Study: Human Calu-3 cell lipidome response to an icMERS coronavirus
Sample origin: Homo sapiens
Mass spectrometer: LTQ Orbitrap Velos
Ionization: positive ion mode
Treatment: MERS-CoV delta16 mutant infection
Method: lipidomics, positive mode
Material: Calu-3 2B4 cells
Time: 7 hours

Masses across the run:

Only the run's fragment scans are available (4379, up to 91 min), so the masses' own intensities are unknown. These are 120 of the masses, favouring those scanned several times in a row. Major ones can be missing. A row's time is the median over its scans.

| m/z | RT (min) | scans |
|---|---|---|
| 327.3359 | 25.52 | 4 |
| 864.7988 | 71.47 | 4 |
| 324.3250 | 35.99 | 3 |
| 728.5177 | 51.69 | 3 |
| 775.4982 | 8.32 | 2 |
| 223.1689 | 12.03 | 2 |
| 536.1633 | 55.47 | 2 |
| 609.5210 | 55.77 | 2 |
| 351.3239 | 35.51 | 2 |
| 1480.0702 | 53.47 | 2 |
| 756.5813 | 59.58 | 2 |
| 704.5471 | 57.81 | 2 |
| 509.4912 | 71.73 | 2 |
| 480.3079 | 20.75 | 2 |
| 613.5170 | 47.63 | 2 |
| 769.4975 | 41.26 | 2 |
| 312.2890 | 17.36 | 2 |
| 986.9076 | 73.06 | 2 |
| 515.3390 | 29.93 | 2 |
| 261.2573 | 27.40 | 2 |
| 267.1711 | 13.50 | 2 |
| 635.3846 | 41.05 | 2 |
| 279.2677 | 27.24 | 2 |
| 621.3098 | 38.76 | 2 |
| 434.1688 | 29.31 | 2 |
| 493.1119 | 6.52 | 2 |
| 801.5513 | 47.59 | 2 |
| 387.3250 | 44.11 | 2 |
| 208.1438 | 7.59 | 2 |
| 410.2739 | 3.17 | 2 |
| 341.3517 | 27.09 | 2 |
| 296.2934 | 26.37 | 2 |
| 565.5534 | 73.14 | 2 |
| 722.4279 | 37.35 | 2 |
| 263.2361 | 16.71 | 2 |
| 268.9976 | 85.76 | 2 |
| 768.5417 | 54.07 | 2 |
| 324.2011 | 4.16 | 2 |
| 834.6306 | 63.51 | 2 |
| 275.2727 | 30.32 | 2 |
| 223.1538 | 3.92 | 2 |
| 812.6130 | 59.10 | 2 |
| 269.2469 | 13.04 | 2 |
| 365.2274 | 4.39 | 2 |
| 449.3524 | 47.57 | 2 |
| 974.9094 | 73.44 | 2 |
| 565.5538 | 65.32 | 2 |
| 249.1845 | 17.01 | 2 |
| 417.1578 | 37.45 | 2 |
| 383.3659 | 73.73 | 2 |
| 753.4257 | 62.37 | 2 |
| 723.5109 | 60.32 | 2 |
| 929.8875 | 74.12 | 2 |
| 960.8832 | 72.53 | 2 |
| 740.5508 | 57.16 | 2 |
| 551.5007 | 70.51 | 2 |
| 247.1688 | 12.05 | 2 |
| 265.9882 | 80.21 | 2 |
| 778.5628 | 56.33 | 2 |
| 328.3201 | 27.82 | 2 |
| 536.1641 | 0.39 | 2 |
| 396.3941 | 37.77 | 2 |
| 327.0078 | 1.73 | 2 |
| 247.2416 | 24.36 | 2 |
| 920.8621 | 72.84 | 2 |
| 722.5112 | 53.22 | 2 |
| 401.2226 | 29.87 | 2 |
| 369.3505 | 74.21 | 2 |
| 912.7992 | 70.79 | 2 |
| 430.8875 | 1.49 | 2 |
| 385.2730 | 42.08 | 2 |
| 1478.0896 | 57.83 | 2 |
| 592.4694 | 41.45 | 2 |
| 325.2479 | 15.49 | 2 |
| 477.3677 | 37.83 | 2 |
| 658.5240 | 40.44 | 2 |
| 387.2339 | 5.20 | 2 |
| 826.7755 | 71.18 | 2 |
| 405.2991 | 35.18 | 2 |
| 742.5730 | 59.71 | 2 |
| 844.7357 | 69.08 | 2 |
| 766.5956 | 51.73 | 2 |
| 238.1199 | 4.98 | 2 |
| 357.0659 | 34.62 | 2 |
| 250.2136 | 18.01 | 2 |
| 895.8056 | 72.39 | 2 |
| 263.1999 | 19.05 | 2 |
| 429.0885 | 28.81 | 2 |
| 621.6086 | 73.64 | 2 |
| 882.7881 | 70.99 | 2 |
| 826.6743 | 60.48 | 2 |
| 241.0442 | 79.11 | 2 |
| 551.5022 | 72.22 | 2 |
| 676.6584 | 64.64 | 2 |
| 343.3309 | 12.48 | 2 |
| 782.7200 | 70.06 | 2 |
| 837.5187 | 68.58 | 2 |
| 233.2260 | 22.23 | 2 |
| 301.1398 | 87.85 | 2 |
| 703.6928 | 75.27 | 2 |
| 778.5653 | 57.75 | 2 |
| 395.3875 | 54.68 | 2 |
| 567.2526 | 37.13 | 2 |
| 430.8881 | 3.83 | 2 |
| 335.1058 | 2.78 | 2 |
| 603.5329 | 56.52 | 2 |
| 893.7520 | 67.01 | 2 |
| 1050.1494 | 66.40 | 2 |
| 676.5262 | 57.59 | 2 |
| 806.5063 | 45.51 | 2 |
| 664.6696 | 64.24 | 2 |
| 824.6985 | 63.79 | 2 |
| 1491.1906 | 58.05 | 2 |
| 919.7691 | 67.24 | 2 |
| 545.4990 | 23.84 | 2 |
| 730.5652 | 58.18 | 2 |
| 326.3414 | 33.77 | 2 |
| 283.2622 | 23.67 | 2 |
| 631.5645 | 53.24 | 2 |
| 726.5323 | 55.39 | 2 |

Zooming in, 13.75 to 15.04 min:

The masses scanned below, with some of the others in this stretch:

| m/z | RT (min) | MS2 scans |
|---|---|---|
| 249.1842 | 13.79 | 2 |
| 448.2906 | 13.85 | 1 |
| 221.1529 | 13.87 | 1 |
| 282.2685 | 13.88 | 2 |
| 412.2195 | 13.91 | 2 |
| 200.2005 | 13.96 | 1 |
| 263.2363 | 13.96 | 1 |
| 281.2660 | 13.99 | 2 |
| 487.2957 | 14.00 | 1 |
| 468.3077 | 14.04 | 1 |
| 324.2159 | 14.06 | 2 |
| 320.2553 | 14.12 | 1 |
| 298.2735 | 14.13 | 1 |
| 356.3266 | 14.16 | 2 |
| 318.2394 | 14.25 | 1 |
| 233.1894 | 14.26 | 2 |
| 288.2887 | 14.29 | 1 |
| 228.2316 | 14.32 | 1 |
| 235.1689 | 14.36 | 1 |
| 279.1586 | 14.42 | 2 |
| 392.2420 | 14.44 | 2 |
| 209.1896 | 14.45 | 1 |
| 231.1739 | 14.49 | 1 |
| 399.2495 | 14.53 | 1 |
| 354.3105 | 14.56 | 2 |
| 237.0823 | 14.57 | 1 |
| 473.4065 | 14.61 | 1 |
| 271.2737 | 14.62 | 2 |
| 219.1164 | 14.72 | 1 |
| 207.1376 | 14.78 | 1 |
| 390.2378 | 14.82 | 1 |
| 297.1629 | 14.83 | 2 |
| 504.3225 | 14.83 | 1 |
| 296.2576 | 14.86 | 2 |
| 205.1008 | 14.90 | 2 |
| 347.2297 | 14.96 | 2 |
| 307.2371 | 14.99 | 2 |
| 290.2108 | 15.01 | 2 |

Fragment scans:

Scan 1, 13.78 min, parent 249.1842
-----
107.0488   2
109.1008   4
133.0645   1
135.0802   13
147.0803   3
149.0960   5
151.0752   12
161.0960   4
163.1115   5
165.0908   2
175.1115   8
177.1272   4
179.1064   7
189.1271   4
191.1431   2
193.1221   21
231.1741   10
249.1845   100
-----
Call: Fragment formulas: 193.1221 C12H17O2+, 151.0752 C9H11O2+, 135.0802 C9H11O+. Ion formula C16H25O2+; adduct and structure open.

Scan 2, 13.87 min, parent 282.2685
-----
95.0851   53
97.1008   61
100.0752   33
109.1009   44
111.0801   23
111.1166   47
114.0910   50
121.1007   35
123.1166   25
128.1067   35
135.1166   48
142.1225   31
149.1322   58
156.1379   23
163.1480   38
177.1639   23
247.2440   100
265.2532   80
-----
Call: No formula scored well. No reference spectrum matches.

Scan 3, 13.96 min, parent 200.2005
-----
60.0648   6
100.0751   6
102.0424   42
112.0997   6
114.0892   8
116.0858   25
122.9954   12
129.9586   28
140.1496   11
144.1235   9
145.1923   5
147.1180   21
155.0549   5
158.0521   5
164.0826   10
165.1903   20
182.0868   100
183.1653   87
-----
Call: Tentative composition C12H26NO+. This scan alone may not settle the call.

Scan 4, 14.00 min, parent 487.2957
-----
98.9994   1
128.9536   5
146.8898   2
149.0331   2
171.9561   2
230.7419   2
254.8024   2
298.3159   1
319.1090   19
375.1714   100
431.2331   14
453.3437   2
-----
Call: Mass differences fit C4H8 to 431.2331. Assigned product ions: 431.2331 C25H36O4P+, 375.1714 C21H28O4P+, 319.1090 C17H20O4P+. [M+H]+ of C29H43O4P; best candidate, uncertain: CC(C)(C)c1cc2c(c(C(C)(C)C)c1)OP(=O)(O)Oc1c(cc(C(C)(C)C)cc1C(C)(C)C)C2. Likely class: Organic phosphoric acids and derivatives.
Possible structures for C29H43O4P [M+H]+ (probability):
CC(C)(C)c1cc2c(c(C(C)(C)C)c1)OP(=O)(O)Oc1c(cc(C(C)(C)C)cc1C(C)(C)C)C2, p=0.52
CC(C)(C)c1ccc2c(C(C)(C)C)c1Cc1c(C(C)(C)C)ccc(c1C(C)(C)C)OP(=O)(O)O2, p=0.04
COP1(=O)Oc2c(cc(C(C)(C)C)cc2C(C)(C)C)-c2cc(C(C)(C)C)cc(C(C)(C)C)c2O1, p=0.04
CC(C)(C)c1cc2c(c(C(C)(C)C)c1)Cc1c(cc(C(C)(C)C)cc1C(C)(C)C)OP(=O)(O)O2, p=0.04
something else, p=0.36

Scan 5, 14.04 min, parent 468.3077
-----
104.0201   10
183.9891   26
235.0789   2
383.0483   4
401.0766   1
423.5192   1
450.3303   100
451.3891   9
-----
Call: Tentative composition C22H47NO7P+. This scan alone may not settle the call. Some main peaks are unassigned, so the spectrum may be mixed.

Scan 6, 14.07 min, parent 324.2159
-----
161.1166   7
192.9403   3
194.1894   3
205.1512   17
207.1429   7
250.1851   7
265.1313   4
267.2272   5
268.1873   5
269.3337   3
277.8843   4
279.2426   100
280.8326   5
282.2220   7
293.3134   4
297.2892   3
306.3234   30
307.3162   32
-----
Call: Tentative composition C18H30NO4+. Some main peaks are unassigned, so the spectrum may be mixed.

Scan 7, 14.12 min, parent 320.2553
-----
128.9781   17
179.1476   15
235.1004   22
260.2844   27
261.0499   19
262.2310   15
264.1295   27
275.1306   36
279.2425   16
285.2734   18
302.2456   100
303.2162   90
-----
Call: Mass differences fit H2O to 302.2456. Ion formula C18H35NNaO2+; adduct and structure open. This ion alone may not settle the call.

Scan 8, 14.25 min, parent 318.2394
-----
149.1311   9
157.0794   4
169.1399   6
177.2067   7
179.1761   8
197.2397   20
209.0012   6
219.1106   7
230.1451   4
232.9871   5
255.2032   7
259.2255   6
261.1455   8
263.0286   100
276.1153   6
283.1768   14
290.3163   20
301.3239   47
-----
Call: Ion formula C18H33NNaO2+; adduct and structure open. This ion alone may not settle the call.

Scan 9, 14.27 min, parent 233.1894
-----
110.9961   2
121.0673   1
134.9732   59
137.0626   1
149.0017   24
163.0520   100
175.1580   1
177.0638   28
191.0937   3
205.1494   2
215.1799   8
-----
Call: Ion formula C16H25O+; adduct and structure open. This scan alone may not settle the call. Some main peaks are unassigned, so the spectrum may be mixed.

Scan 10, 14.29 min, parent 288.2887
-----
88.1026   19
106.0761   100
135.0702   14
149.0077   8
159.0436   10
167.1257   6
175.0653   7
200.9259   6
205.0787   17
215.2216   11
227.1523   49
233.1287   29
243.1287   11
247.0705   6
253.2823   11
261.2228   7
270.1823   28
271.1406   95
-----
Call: Tentative composition C17H38NO2+.

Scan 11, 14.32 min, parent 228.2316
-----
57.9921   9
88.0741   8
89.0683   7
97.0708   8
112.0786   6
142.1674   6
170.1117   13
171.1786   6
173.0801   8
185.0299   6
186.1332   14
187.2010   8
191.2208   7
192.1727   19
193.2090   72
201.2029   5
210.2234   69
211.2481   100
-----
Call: Tentative composition C14H30NO+. This scan alone may not settle the call.

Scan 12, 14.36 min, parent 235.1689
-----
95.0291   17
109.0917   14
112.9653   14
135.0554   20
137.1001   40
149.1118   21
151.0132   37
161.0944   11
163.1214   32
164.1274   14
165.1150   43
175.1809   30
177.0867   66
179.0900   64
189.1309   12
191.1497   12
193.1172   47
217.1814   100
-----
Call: Tentative composition C15H23O2+. This scan alone may not settle the call. Some main peaks are unassigned, so the spectrum may be mixed.

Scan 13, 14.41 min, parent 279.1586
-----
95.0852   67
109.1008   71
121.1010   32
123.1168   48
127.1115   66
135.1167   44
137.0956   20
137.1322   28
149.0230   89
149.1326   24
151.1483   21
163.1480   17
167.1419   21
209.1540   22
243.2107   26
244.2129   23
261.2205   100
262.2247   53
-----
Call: Assigned product ions: 149.0230 C8H5O3+, 109.1008 C8H13+, 95.0852 C7H11+. Likely formula C16H22O4 ([M+H]+, ion C16H23O4+).

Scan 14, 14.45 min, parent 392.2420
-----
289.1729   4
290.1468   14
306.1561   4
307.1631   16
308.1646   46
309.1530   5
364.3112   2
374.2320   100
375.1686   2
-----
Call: Mass differences fit H2O to 374.2320. Fragments: 374.2320 C22H32NO4+, 308.1646 C20H22NO2+. Tentative composition C22H34NO5+.

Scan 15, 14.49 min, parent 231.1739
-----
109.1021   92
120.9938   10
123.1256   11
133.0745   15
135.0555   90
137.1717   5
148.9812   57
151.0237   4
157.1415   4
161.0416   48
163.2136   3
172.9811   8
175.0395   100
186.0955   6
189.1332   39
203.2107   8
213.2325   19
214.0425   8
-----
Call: Ion formula C16H23O+; adduct and structure open. This scan alone may not settle the call. Some main peaks are unassigned, so the spectrum may be mixed.

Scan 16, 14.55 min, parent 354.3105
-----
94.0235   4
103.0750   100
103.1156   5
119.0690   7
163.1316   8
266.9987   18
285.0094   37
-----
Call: Reads as siloxane background ion. This scan alone may not settle the call.

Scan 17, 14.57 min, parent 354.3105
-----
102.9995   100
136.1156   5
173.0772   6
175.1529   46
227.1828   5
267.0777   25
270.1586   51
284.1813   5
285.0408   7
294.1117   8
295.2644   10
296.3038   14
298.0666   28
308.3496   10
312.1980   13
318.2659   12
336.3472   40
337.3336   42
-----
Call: Reads as siloxane background ion. This scan alone may not settle the call.

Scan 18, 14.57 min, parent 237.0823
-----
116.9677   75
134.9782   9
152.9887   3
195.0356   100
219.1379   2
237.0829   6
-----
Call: Reads as inorganic or metal-containing ion.

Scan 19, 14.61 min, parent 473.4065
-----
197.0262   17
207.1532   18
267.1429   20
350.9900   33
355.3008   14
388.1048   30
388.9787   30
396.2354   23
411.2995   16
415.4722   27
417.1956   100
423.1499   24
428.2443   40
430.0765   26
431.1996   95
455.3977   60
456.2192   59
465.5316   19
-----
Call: Mass differences fit H2O to 455.3977. Ion formula C28H54N2NaO2+; adduct and structure open. This ion alone may not settle the call. Some main peaks are unassigned, so the spectrum may be mixed.

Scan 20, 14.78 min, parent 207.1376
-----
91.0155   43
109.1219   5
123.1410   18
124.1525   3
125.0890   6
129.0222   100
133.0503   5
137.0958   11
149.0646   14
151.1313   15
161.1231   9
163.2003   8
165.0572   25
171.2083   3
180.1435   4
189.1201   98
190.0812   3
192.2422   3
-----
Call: Ion formula C13H19O2+; adduct and structure open. This scan alone may not settle the call. Some main peaks are unassigned, so the spectrum may be mixed.

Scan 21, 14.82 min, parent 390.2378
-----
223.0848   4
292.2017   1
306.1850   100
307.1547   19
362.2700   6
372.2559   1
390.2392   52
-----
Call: Candidate ion formulas, none certain: C21H32N3O4+, score 0.12. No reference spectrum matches.

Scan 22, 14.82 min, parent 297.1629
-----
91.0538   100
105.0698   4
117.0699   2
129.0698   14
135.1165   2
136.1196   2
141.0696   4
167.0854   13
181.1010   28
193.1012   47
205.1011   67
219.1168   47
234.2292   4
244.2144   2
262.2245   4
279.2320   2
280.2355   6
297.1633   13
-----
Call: Ion formula C23H21+; adduct and structure open.

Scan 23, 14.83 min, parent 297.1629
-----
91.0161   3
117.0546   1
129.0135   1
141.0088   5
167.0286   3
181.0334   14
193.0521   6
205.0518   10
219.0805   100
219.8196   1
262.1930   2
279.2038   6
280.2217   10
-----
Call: Ion formula C23H21+; adduct and structure open. This scan alone may not settle the call. Some main peaks are unassigned, so the spectrum may be mixed.

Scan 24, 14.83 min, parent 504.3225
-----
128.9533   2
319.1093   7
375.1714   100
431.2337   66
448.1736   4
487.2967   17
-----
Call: Mass differences fit NH3 to 487.2967. Tentative composition C29H47NO4P+.
Possible structures for C29H43O4P [M+NH4]+ (probability):
CC(C)(C)c1cc2c(c(C(C)(C)C)c1)OP(=O)(O)Oc1c(cc(C(C)(C)C)cc1C(C)(C)C)C2, p=0.47
something else, p=0.53

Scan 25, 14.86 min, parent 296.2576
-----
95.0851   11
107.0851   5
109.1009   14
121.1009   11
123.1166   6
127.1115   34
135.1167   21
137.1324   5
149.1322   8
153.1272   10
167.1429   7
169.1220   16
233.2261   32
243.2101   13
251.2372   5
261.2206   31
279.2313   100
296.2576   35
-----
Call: Ion formula C18H34NO2+; adduct and structure open.

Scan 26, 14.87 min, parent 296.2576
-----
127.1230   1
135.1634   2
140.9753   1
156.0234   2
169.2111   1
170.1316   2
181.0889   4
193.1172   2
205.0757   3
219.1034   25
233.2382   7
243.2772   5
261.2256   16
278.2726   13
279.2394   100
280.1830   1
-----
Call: Ion formula C18H34NO2+; adduct and structure open. This scan alone may not settle the call. Some main peaks are unassigned, so the spectrum may be mixed.

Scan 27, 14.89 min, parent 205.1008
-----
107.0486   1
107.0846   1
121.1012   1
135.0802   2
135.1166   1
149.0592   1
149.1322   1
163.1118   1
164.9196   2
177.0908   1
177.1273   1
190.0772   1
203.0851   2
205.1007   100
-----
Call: No formula scored well. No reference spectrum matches.

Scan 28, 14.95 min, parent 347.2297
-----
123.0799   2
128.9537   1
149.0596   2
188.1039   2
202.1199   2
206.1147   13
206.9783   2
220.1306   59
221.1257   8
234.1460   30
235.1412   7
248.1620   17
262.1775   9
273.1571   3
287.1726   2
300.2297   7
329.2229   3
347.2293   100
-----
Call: Peaks explained: 234.1460 C12H21NNaO2+, 220.1306 C11H19NNaO2+. Tentative composition C18H32N2NaO3+.

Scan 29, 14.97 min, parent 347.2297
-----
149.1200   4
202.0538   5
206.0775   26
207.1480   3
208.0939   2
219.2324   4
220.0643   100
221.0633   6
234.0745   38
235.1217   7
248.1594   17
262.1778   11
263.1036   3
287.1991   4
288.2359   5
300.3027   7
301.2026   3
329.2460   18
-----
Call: Tentative composition C18H32N2NaO3+. This ion alone may not settle the call.

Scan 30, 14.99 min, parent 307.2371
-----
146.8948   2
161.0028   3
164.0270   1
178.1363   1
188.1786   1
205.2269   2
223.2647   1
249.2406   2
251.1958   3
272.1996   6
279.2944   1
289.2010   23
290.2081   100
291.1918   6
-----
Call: Ion formula C18H31N2O2+; adduct and structure open. This ion alone may not settle the call.

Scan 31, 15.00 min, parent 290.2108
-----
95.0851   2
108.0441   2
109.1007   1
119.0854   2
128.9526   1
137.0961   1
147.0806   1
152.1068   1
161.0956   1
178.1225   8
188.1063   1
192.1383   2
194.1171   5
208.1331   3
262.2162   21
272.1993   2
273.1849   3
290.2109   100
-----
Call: Assigned ions: 273.1849 C18H25O2+, 262.2162 C17H28NO+, 208.1331 C12H18NO2+, 194.1171 C11H16NO2+, 178.1225 C11H16NO+, 119.0854 C9H11+. Ion formula C18H28NO2+; adduct and structure open.

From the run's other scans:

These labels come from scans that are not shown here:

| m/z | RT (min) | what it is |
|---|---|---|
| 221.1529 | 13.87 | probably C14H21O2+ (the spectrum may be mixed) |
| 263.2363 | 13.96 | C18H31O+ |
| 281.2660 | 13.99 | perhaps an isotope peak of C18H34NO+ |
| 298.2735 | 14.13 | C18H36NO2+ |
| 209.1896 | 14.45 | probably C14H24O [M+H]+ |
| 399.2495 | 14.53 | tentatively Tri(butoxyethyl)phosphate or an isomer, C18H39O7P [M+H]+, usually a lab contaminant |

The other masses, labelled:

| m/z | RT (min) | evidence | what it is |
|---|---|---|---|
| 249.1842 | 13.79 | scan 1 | C16H25O2+ |
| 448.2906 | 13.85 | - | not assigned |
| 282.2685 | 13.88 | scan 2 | not assigned |
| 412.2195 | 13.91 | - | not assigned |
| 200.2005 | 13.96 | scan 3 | tentatively C12H26NO+ |
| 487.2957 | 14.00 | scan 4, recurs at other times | tentatively CC(C)(C)c1cc2c(c(C(C)(C)C)c1)OP(=O)(O)Oc1c(cc(C(C)(C)C)cc1C(C)(C)C)C2, C29H43O4P [M+H]+, usually a lab contaminant (perhaps background, or a peak's tail) |
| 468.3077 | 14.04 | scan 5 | tentatively C22H47NO7P+ (the spectrum may be mixed) |
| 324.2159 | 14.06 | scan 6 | tentatively C18H30NO4+ (the spectrum may be mixed) |
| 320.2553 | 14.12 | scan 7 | probably C18H35NNaO2+ |
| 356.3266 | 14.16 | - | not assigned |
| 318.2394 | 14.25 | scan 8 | probably C18H33NNaO2+ |
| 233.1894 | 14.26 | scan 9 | probably C16H25O+ (the spectrum may be mixed) |
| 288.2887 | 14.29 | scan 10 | tentatively C17H38NO2+ |
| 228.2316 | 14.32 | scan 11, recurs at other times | tentatively C14H30NO+ (perhaps background, or a peak's tail) |
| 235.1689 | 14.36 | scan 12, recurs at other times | tentatively C15H23O2+ (the spectrum may be mixed) (perhaps background, or a peak's tail) |
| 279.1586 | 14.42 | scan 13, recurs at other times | probably C16H22O4 [M+H]+ (perhaps background, or a peak's tail) |
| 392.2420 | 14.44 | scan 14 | tentatively C22H34NO5+ |
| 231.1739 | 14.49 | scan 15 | probably C16H23O+ (the spectrum may be mixed) |
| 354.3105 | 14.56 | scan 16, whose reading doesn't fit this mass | not assigned |
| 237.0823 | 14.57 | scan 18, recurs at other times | probably an inorganic or metal-containing ion (perhaps background, or a peak's tail) |
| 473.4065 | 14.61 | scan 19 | probably C28H54N2NaO2+ (the spectrum may be mixed) |
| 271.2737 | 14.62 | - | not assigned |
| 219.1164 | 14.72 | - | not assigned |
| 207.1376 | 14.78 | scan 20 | probably C13H19O2+ (the spectrum may be mixed) |
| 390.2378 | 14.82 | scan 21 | not assigned |
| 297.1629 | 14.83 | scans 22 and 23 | C23H21+ |
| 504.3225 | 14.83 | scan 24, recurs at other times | tentatively C29H47NO4P+ (perhaps background, or a peak's tail) |
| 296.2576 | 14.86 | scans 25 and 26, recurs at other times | C18H34NO2+ (perhaps background, or a peak's tail) |
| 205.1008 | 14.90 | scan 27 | not assigned |
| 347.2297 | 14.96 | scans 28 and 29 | tentatively C18H32N2NaO3+ |
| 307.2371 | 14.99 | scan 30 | probably C18H31N2O2+ |
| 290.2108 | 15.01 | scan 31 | C18H28NO2+ |